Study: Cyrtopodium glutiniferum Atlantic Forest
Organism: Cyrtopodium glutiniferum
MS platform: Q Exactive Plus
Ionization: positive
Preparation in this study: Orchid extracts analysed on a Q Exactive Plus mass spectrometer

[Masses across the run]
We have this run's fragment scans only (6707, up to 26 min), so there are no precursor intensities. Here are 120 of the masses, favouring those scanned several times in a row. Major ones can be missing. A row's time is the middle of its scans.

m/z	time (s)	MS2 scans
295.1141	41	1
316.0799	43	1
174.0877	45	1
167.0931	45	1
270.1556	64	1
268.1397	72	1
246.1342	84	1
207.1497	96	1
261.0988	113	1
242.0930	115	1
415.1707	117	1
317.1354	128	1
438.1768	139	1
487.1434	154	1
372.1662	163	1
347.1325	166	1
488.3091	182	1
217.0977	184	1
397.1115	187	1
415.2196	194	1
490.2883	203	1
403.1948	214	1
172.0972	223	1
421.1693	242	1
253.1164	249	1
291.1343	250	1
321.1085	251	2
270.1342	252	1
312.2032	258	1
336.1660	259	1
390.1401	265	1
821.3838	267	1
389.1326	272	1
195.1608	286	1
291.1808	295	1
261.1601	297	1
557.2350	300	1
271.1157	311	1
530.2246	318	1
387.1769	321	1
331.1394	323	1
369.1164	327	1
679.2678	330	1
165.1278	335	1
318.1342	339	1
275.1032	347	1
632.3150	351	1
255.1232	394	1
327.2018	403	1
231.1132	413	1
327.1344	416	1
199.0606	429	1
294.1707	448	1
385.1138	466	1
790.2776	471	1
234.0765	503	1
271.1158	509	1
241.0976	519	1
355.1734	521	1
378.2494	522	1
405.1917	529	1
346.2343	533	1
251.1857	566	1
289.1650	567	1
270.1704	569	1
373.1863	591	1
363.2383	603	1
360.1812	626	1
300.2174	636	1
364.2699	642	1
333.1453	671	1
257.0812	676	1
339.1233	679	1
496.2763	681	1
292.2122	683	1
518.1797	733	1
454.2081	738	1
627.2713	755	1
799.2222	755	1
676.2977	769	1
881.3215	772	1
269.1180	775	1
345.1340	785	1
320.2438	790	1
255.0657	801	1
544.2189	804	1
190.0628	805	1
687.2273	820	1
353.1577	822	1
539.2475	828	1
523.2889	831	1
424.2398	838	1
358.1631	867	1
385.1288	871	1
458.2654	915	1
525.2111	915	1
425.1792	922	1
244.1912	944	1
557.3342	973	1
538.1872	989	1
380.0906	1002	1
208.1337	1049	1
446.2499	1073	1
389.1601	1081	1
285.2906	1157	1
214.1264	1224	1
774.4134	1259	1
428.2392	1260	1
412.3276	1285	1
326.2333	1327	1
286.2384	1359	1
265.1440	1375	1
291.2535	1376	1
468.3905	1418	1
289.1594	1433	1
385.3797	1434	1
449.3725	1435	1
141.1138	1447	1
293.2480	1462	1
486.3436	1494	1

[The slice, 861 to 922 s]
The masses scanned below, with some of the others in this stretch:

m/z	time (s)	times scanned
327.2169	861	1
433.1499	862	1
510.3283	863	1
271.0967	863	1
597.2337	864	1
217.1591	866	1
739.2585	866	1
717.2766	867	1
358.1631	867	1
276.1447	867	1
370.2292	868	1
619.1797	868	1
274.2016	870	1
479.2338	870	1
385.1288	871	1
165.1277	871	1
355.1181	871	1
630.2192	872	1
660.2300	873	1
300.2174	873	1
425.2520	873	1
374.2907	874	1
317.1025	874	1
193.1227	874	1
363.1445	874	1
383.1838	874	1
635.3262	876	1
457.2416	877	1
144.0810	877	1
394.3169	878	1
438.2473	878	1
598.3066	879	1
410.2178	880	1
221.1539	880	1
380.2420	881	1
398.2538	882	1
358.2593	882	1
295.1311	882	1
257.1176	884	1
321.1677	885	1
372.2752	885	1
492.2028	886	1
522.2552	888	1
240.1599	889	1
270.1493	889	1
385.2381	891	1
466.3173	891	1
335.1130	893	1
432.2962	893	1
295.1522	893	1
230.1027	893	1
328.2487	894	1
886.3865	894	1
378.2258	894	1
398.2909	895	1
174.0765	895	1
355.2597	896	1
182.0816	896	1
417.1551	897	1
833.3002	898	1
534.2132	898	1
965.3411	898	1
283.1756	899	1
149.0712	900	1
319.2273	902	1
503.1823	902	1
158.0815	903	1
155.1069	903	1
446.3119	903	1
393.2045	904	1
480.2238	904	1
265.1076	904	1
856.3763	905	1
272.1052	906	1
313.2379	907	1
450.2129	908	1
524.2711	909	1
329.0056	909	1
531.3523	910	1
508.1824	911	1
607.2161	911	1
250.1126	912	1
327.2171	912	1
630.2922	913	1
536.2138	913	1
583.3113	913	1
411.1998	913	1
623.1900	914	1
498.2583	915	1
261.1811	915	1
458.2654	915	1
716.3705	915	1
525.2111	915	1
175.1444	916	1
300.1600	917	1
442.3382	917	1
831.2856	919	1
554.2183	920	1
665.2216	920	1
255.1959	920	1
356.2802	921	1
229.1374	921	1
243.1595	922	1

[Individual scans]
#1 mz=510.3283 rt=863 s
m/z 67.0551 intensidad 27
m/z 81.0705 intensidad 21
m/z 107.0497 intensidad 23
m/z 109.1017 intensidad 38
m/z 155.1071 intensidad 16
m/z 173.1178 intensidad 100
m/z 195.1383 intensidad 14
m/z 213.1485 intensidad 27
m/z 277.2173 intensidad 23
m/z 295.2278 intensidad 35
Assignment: C24H48NO10+; most likely C24H44O10 as [M+NH4]+. No structure assigned. Confidence 0.98.
Assigned peaks: 277.2173 = C18H29O2+; 195.1383 = C12H19O2+; 173.1178 = C9H17O3+; 155.1071 = C9H15O2+; 109.1017 = C8H13+; 107.0497 = C7H7O+; 81.0705 = C6H9+; 67.0551 = C5H7+

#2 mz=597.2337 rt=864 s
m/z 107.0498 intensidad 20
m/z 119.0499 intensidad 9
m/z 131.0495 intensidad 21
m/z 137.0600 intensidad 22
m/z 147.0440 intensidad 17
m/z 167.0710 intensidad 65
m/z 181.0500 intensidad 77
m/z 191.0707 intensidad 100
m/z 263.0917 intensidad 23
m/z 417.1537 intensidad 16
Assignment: Composition C32H37O11+; not identified further. Confidence 0.98. Class: Furanoid lignans.
Assigned peaks: 191.0707 = C11H11O3+; 181.0500 = C9H9O4+; 167.0710 = C9H11O3+; 147.0440 = C9H7O2+; 137.0600 = C8H9O2+; 131.0495 = C9H7O+; 119.0499 = C8H7O+; 107.0498 = C7H7O+

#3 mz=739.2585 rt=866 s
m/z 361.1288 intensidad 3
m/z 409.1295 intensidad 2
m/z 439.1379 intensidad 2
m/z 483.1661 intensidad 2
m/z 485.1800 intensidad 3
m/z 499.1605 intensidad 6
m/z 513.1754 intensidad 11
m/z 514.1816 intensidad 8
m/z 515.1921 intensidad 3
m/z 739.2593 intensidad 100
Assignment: C36H44NaO15+; most likely C36H44O15 as [M+Na]+. No structure assigned. Confidence 0.92.
Assigned peaks: 739.2593 = C36H44NaO15+ precursor; 515.1921 = C25H32NaO10+; 513.1754 = C25H30NaO10+; 499.1605 = C24H28NaO10+; 485.1800 = C24H30NaO9+; 483.1661 = C24H28NaO9+; 439.1379 = C22H24NaO8+; 409.1295 = C23H21O7+; 361.1288 = C17H22NaO7+

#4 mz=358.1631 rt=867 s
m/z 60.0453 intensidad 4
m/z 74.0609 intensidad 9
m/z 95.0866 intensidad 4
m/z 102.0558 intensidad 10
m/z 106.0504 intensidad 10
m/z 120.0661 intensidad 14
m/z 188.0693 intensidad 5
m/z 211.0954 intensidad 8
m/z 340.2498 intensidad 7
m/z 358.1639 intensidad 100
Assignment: C18H25NNaO5+; most likely C18H25NO5 as [M+Na]+. No structure assigned. Confidence 0.96. Class: Carboxylic acids and derivatives.
Assigned peaks: 358.1639 = C18H25NNaO5+ precursor; 211.0954 = C9H16NaO4+; 188.0693 = C9H11NNaO2+; 120.0661 = C4H10NO3+; 106.0504 = C3H8NO3+; 102.0558 = C4H8NO2+; 95.0866 = C7H11+; 74.0609 = C3H8NO+; 60.0453 = C2H6NO+
Ranked candidates for C18H25NO5 [M+Na]+: 9-[[(1S)-1-carboxy-2-phenylethyl]amino]-9-oxononanoic acid, O=C(O)CCCCCCCC(=O)NC(Cc1ccccc1)C(=O)O (in silico), p=0.10; none of these, p=0.90

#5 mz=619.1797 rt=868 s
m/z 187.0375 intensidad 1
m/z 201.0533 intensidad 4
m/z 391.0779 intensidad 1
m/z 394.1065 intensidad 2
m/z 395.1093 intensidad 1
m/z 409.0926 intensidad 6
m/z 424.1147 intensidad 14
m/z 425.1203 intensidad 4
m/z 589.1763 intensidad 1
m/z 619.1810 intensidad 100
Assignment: C31H32NaO12+; most likely C31H32O12 as [M+Na]+. No structure assigned. Confidence 0.99.
Assigned peaks: 619.1810 = C31H32NaO12+ precursor; 424.1147 = C21H21NaO8+•; 409.0926 = C20H18NaO8+; 394.1065 = C22H18O7+•; 201.0533 = C10H10NaO3+; 187.0375 = C9H8NaO3+
Ranked candidates for C31H32O12 [M+Na]+: COc1cc(C(=O)C(CO)Oc2c(OC)cc(C3Oc4c(OC)cc(C=CC(=O)O)cc4C3CO)cc2OC)ccc1O (in silico), p=0.13; COc1cc(C(=O)C(CO)Oc2c(OC)cc(C3Oc4c(OC)cc(C=CC=O)cc4C3CO)c(O)c2OC)ccc1O (in silico), p=0.05; none of these, p=0.82

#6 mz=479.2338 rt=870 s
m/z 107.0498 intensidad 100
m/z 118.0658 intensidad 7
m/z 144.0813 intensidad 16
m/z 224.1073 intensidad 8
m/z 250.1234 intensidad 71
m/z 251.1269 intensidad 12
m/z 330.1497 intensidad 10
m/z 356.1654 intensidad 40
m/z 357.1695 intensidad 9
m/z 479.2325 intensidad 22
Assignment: C31H31N2O3+; most likely C31H30N2O3 as [M+H]+. No structure assigned. Confidence 0.94. Class: Indoles and derivatives.
Assigned peaks: 479.2325 = C31H31N2O3+ precursor; 250.1234 = C17H16NO+; 224.1073 = C15H14NO+; 144.0813 = C10H10N+; 118.0658 = C8H8N+; 107.0498 = C7H7O+

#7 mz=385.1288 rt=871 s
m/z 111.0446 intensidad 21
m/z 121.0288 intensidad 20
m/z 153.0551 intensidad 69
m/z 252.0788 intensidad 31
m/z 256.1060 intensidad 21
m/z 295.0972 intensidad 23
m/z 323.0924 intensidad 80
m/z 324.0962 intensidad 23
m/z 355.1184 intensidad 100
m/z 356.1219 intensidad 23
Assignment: Composition C21H21O7+; not identified further. Confidence 1.00.
Assigned peaks: 323.0924 = C19H15O5+ loss of C2H6O2; 295.0972 = C18H15O4+ loss of C3H6O3; 252.0788 = C16H12O3+•; 153.0551 = C8H9O3+; 121.0288 = C7H5O2+; 111.0446 = C6H7O2+

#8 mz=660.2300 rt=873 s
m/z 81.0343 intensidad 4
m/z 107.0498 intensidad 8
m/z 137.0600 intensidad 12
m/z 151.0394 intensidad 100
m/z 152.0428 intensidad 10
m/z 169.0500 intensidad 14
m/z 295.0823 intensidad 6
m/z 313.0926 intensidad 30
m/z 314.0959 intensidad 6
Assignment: C32H38NO14+; most likely C32H34O14 as [M+NH4]+. No structure assigned. Confidence 0.95. Class: Tannins.
Assigned peaks: 313.0926 = C14H17O8+; 295.0823 = C14H15O7+; 169.0500 = C8H9O4+; 151.0394 = C8H7O3+; 137.0600 = C8H9O2+; 107.0498 = C7H7O+; 81.0343 = C5H5O+

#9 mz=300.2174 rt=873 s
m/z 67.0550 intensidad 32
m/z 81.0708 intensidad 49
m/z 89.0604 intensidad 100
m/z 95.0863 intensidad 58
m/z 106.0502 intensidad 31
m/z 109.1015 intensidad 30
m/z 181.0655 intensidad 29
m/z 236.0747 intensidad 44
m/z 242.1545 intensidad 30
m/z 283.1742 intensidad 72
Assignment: Composition C16H30NO4+; not identified further. Confidence 0.99.
Assigned peaks: 109.1015 = C8H13+; 95.0863 = C7H11+; 81.0708 = C6H9+; 67.0550 = C5H7+

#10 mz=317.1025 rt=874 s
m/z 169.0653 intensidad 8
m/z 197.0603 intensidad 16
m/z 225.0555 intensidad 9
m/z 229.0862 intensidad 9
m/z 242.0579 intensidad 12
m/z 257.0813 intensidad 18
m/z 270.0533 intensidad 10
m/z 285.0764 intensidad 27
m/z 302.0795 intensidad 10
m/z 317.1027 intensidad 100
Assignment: C17H17O6+; most likely C17H16O6 as [M+H]+. No structure assigned. Confidence 0.92.
Assigned peaks: 317.1027 = C17H17O6+ precursor; 302.0795 = C16H14O6+•; 285.0764 = C16H13O5+ loss of CH4O; 270.0533 = C15H10O5+•; 257.0813 = C15H13O4+ loss of C2H4O2; 242.0579 = C14H10O4+•; 229.0862 = C14H13O3+ loss of C3H4O3; 225.0555 = C14H9O3+ loss of C3H8O3; 197.0603 = C13H9O2+; 169.0653 = C12H9O+

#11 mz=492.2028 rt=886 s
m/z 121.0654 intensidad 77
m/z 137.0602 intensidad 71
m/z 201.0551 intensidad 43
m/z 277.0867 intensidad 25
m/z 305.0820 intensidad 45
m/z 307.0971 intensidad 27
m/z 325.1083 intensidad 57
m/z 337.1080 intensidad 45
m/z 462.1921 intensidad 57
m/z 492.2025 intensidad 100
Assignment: Composition C28H30NO7+; not identified further. Confidence 0.99. Class: 2-arylbenzofuran flavonoids.
Assigned peaks: 492.2025 = C28H30NO7+ precursor; 337.1080 = C20H17O5+; 325.1083 = C19H17O5+; 305.0820 = C19H13O4+; 277.0867 = C18H13O3+; 201.0551 = C12H9O3+; 137.0602 = C8H9O2+; 121.0654 = C8H9O+

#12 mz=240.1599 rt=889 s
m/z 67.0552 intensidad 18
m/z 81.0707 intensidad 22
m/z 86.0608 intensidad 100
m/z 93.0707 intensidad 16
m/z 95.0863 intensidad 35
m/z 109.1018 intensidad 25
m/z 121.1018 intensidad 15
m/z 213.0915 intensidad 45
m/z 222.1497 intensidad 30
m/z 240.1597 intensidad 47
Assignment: Composition C13H22NO3+; not identified further. Confidence 0.94.
Assigned peaks: 240.1597 = C13H22NO3+ precursor; 222.1497 = C13H20NO2+ loss of H2O; 121.1018 = C9H13+; 109.1018 = C8H13+; 95.0863 = C7H11+; 93.0707 = C7H9+; 86.0608 = C4H8NO+; 81.0707 = C6H9+; 67.0552 = C5H7+

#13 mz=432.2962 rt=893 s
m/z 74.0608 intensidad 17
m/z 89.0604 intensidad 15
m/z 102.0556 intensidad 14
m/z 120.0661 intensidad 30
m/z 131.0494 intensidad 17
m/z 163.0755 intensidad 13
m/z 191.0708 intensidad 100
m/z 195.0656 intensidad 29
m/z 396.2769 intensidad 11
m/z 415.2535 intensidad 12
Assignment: C22H42NO7+; most likely C22H41NO7 as [M+H]+. No structure assigned. Confidence 0.82. Class: Carboxylic acids and derivatives. This scan alone may not settle the call.
Assigned peaks: 396.2769 = C22H38NO5+ loss of 2 H2O; 195.0656 = C10H11O4+; 191.0708 = C11H11O3+; 163.0755 = C10H11O2+; 131.0494 = C9H7O+; 120.0661 = C4H10NO3+; 102.0556 = C4H8NO2+; 89.0604 = C4H9O2+; 74.0608 = C3H8NO+

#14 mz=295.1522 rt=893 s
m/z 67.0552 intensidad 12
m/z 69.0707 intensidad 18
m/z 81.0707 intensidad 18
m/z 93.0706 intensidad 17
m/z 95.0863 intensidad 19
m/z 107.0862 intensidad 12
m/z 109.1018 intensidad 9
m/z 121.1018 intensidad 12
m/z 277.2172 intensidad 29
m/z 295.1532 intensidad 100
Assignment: Best ion formula, uncertain: C14H24NaO5+. Confidence 0.52.
Assigned peaks: 295.1532 = C14H24NaO5+ precursor; 121.1018 = C9H13+; 109.1018 = C8H13+; 107.0862 = C8H11+; 95.0863 = C7H11+; 93.0706 = C7H9+; 81.0707 = C6H9+; 69.0707 = C5H9+; 67.0552 = C5H7+

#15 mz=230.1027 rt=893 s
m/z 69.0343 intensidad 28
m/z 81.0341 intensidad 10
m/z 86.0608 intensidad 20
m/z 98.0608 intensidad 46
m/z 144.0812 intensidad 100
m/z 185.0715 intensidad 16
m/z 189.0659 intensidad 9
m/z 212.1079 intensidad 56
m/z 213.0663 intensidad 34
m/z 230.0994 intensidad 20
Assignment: Composition C10H16NO5+; not identified further.

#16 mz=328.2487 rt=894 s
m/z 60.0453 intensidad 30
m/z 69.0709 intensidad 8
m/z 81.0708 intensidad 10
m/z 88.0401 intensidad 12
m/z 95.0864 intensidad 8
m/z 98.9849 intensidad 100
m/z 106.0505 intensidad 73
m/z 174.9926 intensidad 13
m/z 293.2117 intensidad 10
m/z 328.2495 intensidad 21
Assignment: C18H34NO4+; most likely C18H33NO4 as [M+H]+. No structure assigned. Confidence 0.87. Class: Carboxylic acids and derivatives.
Assigned peaks: 328.2495 = C18H34NO4+ precursor; 106.0505 = C3H8NO3+; 95.0864 = C7H11+; 88.0401 = C3H6NO2+; 81.0708 = C6H9+; 69.0709 = C5H9+; 60.0453 = C2H6NO+

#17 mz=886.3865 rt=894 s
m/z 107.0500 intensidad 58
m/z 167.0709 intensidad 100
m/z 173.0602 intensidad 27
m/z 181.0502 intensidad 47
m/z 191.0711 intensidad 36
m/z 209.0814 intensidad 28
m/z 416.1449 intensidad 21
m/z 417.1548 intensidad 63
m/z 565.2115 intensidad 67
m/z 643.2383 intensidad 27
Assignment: By mass alone: 107.0500 C7H7O+.

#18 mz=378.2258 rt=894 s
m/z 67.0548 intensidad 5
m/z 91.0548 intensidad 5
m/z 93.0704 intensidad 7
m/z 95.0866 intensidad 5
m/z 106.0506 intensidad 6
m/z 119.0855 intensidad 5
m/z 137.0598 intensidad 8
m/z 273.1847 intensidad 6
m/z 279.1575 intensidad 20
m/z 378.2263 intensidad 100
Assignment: C19H33NNaO5+; most likely C19H33NO5 as [M+Na]+. No structure assigned. This ion alone may not settle the call. Confidence 0.74.
Assigned peaks: 378.2263 = C19H33NNaO5+ precursor; 279.1575 = C14H24NaO4+ loss of C5H9NO; 273.1847 = C16H26NaO2+; 137.0598 = C8H9O2+; 119.0855 = C9H11+; 106.0506 = C3H8NO3+; 95.0866 = C7H11+; 93.0704 = C7H9+; 91.0548 = C7H7+; 67.0548 = C5H7+

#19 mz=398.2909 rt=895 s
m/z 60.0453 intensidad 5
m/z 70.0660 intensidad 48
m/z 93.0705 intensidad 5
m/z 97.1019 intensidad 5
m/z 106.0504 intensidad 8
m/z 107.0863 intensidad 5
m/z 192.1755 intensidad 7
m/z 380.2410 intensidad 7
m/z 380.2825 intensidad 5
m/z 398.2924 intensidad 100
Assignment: C22H40NO5+; most likely C22H39NO5 as [M+H]+. No structure assigned. Confidence 0.77.
Assigned peaks: 398.2924 = C22H40NO5+ precursor; 380.2825 = C22H38NO4+ loss of H2O; 192.1755 = C13H22N+; 107.0863 = C8H11+; 106.0504 = C3H8NO3+; 97.1019 = C7H13+; 93.0705 = C7H9+; 70.0660 = C4H8N+; 60.0453 = C2H6NO+

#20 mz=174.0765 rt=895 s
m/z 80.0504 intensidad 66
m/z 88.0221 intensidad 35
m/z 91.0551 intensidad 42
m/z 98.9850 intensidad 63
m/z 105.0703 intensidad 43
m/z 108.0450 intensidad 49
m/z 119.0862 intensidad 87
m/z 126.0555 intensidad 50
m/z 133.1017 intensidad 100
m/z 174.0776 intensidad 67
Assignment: Best ion formula, uncertain: C7H12NO4+.

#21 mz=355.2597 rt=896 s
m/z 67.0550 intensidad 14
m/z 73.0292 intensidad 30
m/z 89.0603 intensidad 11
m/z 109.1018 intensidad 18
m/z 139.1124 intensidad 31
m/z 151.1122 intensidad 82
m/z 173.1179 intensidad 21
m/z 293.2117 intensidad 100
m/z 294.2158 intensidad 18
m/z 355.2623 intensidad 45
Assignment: Best ion formula, uncertain: C19H35N2O4+. Confidence 0.65.
Assigned peaks: 355.2623 = C19H35N2O4+ precursor; 173.1179 = C9H17O3+; 151.1122 = C10H15O+; 139.1124 = C9H15O+; 109.1018 = C8H13+; 73.0292 = C3H5O2+; 67.0550 = C5H7+

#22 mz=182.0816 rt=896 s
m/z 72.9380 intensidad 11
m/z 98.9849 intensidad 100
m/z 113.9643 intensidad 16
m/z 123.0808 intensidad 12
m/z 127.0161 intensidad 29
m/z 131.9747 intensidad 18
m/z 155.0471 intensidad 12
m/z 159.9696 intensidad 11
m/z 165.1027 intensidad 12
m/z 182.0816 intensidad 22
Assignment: Best ion formula, uncertain: C9H12NO3+. This spectrum alone may not be enough to confirm it. Some main peaks are unassigned, so the spectrum may be mixed.

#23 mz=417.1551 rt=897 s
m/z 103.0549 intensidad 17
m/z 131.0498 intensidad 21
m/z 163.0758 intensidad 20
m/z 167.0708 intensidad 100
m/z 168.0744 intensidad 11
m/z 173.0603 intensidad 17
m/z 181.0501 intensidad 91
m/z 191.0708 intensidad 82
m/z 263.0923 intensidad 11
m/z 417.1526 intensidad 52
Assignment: By mass alone: 103.0549 C8H7+.

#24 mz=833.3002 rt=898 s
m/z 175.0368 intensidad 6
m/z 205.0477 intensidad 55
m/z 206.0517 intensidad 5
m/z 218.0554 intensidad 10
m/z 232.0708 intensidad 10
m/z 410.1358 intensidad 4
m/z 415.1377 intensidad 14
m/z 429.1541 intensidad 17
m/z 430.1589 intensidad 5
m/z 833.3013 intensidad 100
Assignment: [M+Na]+ of C42H50O16; a weak lead is COc1cc(C(O)C(CO)Oc2c(OC)cc(C(O)C(CO)Oc3c(OC)cc(C4Oc5c(OC)cc(C=CCO)cc5C4CO)cc3OC)cc2OC)ccc1O or something close to it. Confidence 0.51.
Assigned peaks: 833.3013 = C42H50NaO16+ precursor; 429.1541 = C21H26NaO8+; 415.1377 = C20H24NaO8+; 218.0554 = C10H11NaO4+•; 205.0477 = C9H10NaO4+; 175.0368 = C8H8NaO3+
Ranked candidates for C42H50O16 [M+Na]+: COc1cc(C(O)C(CO)Oc2c(OC)cc(C(O)C(CO)Oc3c(OC)cc(C4Oc5c(OC)cc(C=CCO)cc5C4CO)cc3OC)cc2OC)ccc1O, p=0.31; COc1cc(C(O)C(CO)Oc2c(OC)cc(C3OCC4C(c5cc(OC)c(OC(CO)C(O)c6ccc(O)c(OC)c6)c(OC)c5)OCC34)cc2OC)ccc1O, p=0.05; Phyllostadimer A, COc1cc(C(O)C2COC(c3cc(OC)c(O)c(OC)c3)C(C3COC(C(O)c4ccc(O)c(OC)c4)COC3c3cc(OC)c(O)c(OC)c3)CO2)ccc1O, p=0.04; COc1cc(C(O)C(CO)Oc2c(OC)cc(C3OCC4C(c5cc(OC)c(OC(CO)C(O)c6cccc(O)c6OC)c(OC)c5)OCC34)cc2OC)ccc1O, p=0.04; none of these, p=0.56

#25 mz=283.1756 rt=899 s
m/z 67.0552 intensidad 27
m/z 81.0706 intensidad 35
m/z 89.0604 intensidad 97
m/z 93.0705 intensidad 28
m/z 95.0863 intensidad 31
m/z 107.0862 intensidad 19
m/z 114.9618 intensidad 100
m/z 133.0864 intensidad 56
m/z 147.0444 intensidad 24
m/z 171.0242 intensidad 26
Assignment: Best ion formula, uncertain: C12H27O7+. This spectrum alone may not be enough to confirm it. Confidence 0.63.
Assigned peaks: 133.0864 = C6H13O3+; 107.0862 = C8H11+; 95.0863 = C7H11+; 93.0705 = C7H9+; 89.0604 = C4H9O2+; 81.0706 = C6H9+; 67.0552 = C5H7+
Ranked candidates for C12H26O7 [M+H]+: Hexaethylene glycol, OCCOCCOCCOCCOCCOCCO, p=0.25; none of these, p=0.75

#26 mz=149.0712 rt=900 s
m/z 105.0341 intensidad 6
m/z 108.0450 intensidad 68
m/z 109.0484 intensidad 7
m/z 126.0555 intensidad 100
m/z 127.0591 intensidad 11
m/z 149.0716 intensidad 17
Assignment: Best ion formula, uncertain: C8H9N2O+. Some main peaks are unassigned, so the spectrum may be mixed.

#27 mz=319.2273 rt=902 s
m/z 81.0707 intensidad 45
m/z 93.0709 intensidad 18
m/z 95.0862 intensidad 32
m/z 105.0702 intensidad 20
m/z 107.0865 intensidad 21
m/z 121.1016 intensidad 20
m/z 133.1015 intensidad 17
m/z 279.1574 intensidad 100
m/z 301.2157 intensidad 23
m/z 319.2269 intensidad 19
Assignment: Composition C20H31O3+; not identified further. Confidence 1.00.
Assigned peaks: 319.2269 = C20H31O3+ precursor; 133.1015 = C10H13+; 121.1016 = C9H13+; 107.0865 = C8H11+; 105.0702 = C8H9+; 95.0862 = C7H11+; 93.0709 = C7H9+; 81.0707 = C6H9+

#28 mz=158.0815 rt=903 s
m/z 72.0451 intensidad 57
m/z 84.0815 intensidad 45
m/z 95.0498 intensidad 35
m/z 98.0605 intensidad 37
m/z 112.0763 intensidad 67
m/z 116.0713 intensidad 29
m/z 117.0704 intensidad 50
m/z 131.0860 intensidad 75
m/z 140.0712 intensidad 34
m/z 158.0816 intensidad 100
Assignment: C7H12NO3+; most likely C7H11NO3 as [M+H]+. No structure assigned. Confidence 0.75.
Assigned peaks: 158.0816 = C7H12NO3+ precursor; 140.0712 = C7H10NO2+ loss of H2O; 116.0713 = C5H10NO2+ loss of C2H2O; 112.0763 = C6H10NO+ loss of CH2O2; 98.0605 = C5H8NO+ loss of C2H4O2; 95.0498 = C6H7O+ loss of CH5NO2; 84.0815 = C5H10N+ loss of C2H2O3; 72.0451 = C3H6NO+ loss of C4H6O2

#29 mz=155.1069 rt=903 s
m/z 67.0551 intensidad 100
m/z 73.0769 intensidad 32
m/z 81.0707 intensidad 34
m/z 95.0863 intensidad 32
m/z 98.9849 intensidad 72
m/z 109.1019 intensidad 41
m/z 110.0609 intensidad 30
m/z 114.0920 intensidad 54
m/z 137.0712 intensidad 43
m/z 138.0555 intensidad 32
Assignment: Precursor loses CH2O2 to 109.1019, C2H4O2 to 95.0863. By mass alone: 114.0920 C6H12NO+, 110.0609 C6H8NO+, 109.1019 C8H13+, 95.0863 C7H11+, 81.0707 C6H9+.

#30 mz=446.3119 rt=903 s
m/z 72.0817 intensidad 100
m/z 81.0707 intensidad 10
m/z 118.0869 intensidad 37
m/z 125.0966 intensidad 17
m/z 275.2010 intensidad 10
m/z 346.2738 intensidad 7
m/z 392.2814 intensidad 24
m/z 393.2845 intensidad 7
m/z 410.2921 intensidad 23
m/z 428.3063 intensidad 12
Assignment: C23H44NO7+; most likely C23H43NO7 as [M+H]+. No structure assigned. Confidence 0.78.
Assigned peaks: 410.2921 = C23H40NO5+ loss of 2 H2O; 392.2814 = C23H38NO4+ loss of 3 H2O; 125.0966 = C8H13O+; 118.0869 = C5H12NO2+; 81.0707 = C6H9+; 72.0817 = C4H10N+

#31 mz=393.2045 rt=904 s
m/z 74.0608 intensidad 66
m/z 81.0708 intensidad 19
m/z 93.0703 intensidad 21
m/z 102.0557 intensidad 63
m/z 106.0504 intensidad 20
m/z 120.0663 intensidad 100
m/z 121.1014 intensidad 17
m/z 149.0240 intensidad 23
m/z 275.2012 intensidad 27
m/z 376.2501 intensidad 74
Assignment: By mass alone: 121.1014 C9H13+, 120.0663 C4H10NO3+, 106.0504 C3H8NO3+, 102.0557 C4H8NO2+, 93.0703 C7H9+, 81.0708 C6H9+, 74.0608 C3H8NO+.

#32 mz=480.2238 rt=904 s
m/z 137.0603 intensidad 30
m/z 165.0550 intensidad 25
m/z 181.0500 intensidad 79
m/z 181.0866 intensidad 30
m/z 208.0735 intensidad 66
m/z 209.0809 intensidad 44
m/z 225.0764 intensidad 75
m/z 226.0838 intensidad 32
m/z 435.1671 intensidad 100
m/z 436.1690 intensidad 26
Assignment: Precursor loses C2H7N to 435.1671.

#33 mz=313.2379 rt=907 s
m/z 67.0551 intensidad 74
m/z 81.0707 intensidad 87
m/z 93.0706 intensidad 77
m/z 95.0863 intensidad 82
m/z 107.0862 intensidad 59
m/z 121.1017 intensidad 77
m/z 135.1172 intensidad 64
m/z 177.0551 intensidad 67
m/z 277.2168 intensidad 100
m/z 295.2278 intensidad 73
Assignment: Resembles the [M+H]+ spectrum of FA 18:2;O (m/z 297.2424); the precursor differs by +O. Likely C18H32O4, observed as [M+H]+. The scaffold is a hypothesis.
Assigned peaks: 295.2278 = C18H31O3+ loss of H2O; 277.2168 = C18H29O2+ loss of 2 H2O; 135.1172 = C10H15+; 121.1017 = C9H13+; 107.0862 = C8H11+; 95.0863 = C7H11+; 93.0706 = C7H9+; 81.0707 = C6H9+; 67.0551 = C5H7+

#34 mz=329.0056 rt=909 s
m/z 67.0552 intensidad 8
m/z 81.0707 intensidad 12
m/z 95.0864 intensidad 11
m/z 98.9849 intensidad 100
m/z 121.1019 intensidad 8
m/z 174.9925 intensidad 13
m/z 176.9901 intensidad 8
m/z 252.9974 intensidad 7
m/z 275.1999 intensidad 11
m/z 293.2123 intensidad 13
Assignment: By mass alone: 121.1019 C9H13+, 95.0864 C7H11+, 81.0707 C6H9+.

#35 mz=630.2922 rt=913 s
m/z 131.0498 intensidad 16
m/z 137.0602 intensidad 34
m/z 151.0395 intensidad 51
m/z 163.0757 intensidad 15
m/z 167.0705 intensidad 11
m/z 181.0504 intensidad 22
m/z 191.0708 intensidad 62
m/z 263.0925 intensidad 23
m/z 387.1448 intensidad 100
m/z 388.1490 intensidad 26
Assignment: C33H44NO11+; most likely C33H40O11 as [M+NH4]+. No structure assigned. Confidence 0.96.
Assigned peaks: 263.0925 = C14H15O5+; 191.0708 = C11H11O3+; 181.0504 = C9H9O4+; 167.0705 = C9H11O3+; 163.0757 = C10H11O2+; 151.0395 = C8H7O3+; 137.0602 = C8H9O2+; 131.0498 = C9H7O+

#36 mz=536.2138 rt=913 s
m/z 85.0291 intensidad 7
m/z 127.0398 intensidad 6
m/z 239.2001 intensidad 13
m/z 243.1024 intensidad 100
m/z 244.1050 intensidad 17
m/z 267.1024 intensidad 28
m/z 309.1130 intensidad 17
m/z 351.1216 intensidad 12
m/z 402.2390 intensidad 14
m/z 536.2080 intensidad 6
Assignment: C26H34NO11+; most likely C26H30O11 as [M+NH4]+. No structure assigned. Confidence 0.95.
Assigned peaks: 309.1130 = C19H17O4+; 267.1024 = C17H15O3+; 243.1024 = C15H15O3+; 127.0398 = C6H7O3+; 85.0291 = C4H5O2+

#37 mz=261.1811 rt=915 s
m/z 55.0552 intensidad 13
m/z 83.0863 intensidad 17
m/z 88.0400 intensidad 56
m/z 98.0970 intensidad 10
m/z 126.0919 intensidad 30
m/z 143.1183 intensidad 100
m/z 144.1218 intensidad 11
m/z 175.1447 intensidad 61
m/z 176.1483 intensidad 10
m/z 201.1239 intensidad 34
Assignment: C12H25N2O4+; most likely C12H24N2O4 as [M+H]+. No structure assigned. Confidence 0.93. Class: Carboxylic acids and derivatives.
Assigned peaks: 201.1239 = C9H17N2O3+ loss of C3H8O; 175.1447 = C8H19N2O2+ loss of C4H6O2; 143.1183 = C7H15N2O+; 126.0919 = C7H12NO+; 98.0970 = C6H12N+; 88.0400 = C3H6NO2+; 83.0863 = C6H11+; 55.0552 = C4H7+

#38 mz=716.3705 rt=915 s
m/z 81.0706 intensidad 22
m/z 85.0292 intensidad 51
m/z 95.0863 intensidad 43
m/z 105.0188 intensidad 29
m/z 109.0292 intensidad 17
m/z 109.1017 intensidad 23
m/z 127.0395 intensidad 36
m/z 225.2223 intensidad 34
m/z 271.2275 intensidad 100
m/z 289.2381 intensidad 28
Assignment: C31H58NO17+; most likely C31H54O17 as [M+NH4]+. No structure assigned. Confidence 0.93.
Assigned peaks: 289.2381 = C16H33O4+; 271.2275 = C16H31O3+; 225.2223 = C15H29O+; 127.0395 = C6H7O3+; 109.1017 = C8H13+; 109.0292 = C6H5O2+; 105.0188 = C3H5O4+; 95.0863 = C7H11+; 85.0292 = C4H5O2+; 81.0706 = C6H9+

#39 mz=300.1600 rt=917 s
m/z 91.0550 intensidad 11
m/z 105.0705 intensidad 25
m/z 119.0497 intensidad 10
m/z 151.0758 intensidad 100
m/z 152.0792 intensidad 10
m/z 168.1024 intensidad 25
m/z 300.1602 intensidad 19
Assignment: C18H22NO3+; most likely C18H21NO3 as [M+H]+. No structure assigned. Confidence 0.99. Class: Phenols.
Assigned peaks: 300.1602 = C18H22NO3+ precursor; 168.1024 = C9H14NO2+; 151.0758 = C9H11O2+; 119.0497 = C8H7O+; 105.0705 = C8H9+; 91.0550 = C7H7+

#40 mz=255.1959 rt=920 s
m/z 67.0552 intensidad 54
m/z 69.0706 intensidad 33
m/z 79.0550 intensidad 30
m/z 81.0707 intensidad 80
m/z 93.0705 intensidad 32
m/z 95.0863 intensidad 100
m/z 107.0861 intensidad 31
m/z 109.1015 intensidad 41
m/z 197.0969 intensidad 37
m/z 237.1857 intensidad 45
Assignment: Composition C15H27O3+; not identified further. Confidence 1.00.
Assigned peaks: 237.1857 = C15H25O2+ loss of H2O; 109.1015 = C8H13+; 107.0861 = C8H11+; 95.0863 = C7H11+; 93.0705 = C7H9+; 81.0707 = C6H9+; 79.0550 = C6H7+; 69.0706 = C5H9+; 67.0552 = C5H7+

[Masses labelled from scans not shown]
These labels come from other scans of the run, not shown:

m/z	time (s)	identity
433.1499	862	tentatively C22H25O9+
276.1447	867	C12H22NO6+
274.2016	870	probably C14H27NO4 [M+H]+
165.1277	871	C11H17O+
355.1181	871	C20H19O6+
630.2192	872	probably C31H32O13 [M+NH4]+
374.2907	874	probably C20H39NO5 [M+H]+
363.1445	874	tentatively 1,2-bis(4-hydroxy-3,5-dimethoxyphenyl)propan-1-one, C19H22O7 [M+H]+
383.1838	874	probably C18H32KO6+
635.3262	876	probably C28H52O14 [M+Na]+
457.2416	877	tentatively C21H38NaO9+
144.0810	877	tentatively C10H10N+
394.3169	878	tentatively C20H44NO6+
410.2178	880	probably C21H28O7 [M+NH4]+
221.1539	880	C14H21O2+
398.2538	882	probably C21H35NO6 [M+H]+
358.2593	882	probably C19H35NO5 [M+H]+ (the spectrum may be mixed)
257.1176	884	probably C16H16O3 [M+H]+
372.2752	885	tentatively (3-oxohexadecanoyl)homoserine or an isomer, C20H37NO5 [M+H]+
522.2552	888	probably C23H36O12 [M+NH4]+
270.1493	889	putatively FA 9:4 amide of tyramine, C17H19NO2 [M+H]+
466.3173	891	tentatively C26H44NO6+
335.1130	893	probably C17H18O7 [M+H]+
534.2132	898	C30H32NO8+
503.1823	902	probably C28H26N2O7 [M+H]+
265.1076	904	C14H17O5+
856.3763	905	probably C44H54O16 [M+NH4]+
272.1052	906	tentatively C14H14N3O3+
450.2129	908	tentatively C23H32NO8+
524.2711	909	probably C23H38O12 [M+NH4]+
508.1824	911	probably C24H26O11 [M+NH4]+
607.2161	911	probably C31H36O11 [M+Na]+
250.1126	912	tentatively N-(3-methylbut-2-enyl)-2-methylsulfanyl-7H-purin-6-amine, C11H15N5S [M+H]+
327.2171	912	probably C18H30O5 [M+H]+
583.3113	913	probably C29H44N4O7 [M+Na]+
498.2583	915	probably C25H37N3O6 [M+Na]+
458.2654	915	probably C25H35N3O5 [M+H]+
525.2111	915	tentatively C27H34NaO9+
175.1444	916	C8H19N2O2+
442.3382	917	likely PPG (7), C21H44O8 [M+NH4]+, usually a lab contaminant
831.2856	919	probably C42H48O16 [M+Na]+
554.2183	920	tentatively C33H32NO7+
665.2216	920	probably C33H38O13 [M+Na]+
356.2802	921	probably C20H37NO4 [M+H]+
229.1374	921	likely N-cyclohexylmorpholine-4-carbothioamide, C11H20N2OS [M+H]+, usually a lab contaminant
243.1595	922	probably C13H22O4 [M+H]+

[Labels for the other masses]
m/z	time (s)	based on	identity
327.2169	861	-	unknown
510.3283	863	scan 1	probably C24H44O10 [M+NH4]+
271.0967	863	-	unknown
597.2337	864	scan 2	C32H37O11+
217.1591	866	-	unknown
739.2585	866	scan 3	probably C36H44O15 [M+Na]+
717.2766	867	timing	probably [M+H]+ of the molecule that gives 739.2585 (C36H44O15)
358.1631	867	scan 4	probably C18H25NO5 [M+Na]+
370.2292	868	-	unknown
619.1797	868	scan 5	probably C31H32O12 [M+Na]+
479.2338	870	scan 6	probably C31H30N2O3 [M+H]+
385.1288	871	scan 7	C21H21O7+
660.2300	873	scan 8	probably C32H34O14 [M+NH4]+
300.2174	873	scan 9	C16H30NO4+
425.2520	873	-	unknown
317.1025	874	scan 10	probably C17H16O6 [M+H]+
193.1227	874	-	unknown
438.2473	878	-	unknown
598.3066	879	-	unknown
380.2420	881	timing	probably [M+Na]+ of the molecule that gives 358.2593 (C19H35NO5)
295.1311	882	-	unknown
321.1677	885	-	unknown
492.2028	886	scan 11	C28H30NO7+
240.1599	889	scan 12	C13H22NO3+
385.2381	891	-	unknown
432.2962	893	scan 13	probably C22H41NO7 [M+H]+
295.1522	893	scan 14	tentatively C14H24NaO5+
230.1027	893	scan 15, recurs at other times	probably C10H16NO5+ (perhaps background, or a peak's tail)
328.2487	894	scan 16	probably C18H33NO4 [M+H]+
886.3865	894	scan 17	unknown
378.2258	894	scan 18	probably C19H33NO5 [M+Na]+
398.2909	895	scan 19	probably C22H39NO5 [M+H]+
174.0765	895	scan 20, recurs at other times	tentatively C7H12NO4+ (perhaps background, or a peak's tail)
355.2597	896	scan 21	tentatively C19H35N2O4+
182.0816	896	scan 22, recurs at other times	tentatively C9H12NO3+ (the spectrum may be mixed) (perhaps background, or a peak's tail)
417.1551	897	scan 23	unknown
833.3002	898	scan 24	tentatively COc1cc(C(O)C(CO)Oc2c(OC)cc(C(O)C(CO)Oc3c(OC)cc(C4Oc5c(OC)cc(C=CCO)cc5C4CO)cc3OC)cc2OC)ccc1O or an isomer, C42H50O16 [M+Na]+
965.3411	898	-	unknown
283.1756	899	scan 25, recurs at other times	tentatively C12H27O7+ (perhaps background, or a peak's tail)
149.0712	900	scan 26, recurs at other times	tentatively C8H9N2O+ (the spectrum may be mixed) (perhaps background, or a peak's tail)
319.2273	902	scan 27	C20H31O3+
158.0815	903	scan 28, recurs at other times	probably C7H11NO3 [M+H]+ (perhaps background, or a peak's tail)
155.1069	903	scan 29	unknown
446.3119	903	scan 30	probably C23H43NO7 [M+H]+
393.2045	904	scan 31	unknown
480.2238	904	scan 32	unknown
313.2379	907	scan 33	probably C18H32O4 [M+H]+
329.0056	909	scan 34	unknown
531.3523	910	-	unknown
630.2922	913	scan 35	probably C33H40O11 [M+NH4]+
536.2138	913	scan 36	probably C26H30O11 [M+NH4]+
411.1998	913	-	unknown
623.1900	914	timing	probably [M+K]+ of the molecule that gives 607.2161 (C31H36O11)
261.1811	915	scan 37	probably C12H24N2O4 [M+H]+
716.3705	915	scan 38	probably C31H54O17 [M+NH4]+
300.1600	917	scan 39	probably C18H21NO3 [M+H]+
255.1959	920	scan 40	C15H27O3+

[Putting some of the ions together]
- At 866 s, 2 masses probably come from one molecule, C36H44O15: 739.2585 [M+Na]+ and 717.2766 [M+H]+.
- At 882 s, 2 masses probably come from one molecule, C19H35NO5: 358.2593 [M+H]+ and 380.2420 [M+Na]+.
- At 911 s, 2 masses probably come from one molecule, C31H36O11: 607.2161 [M+Na]+ and 623.1900 [M+K]+.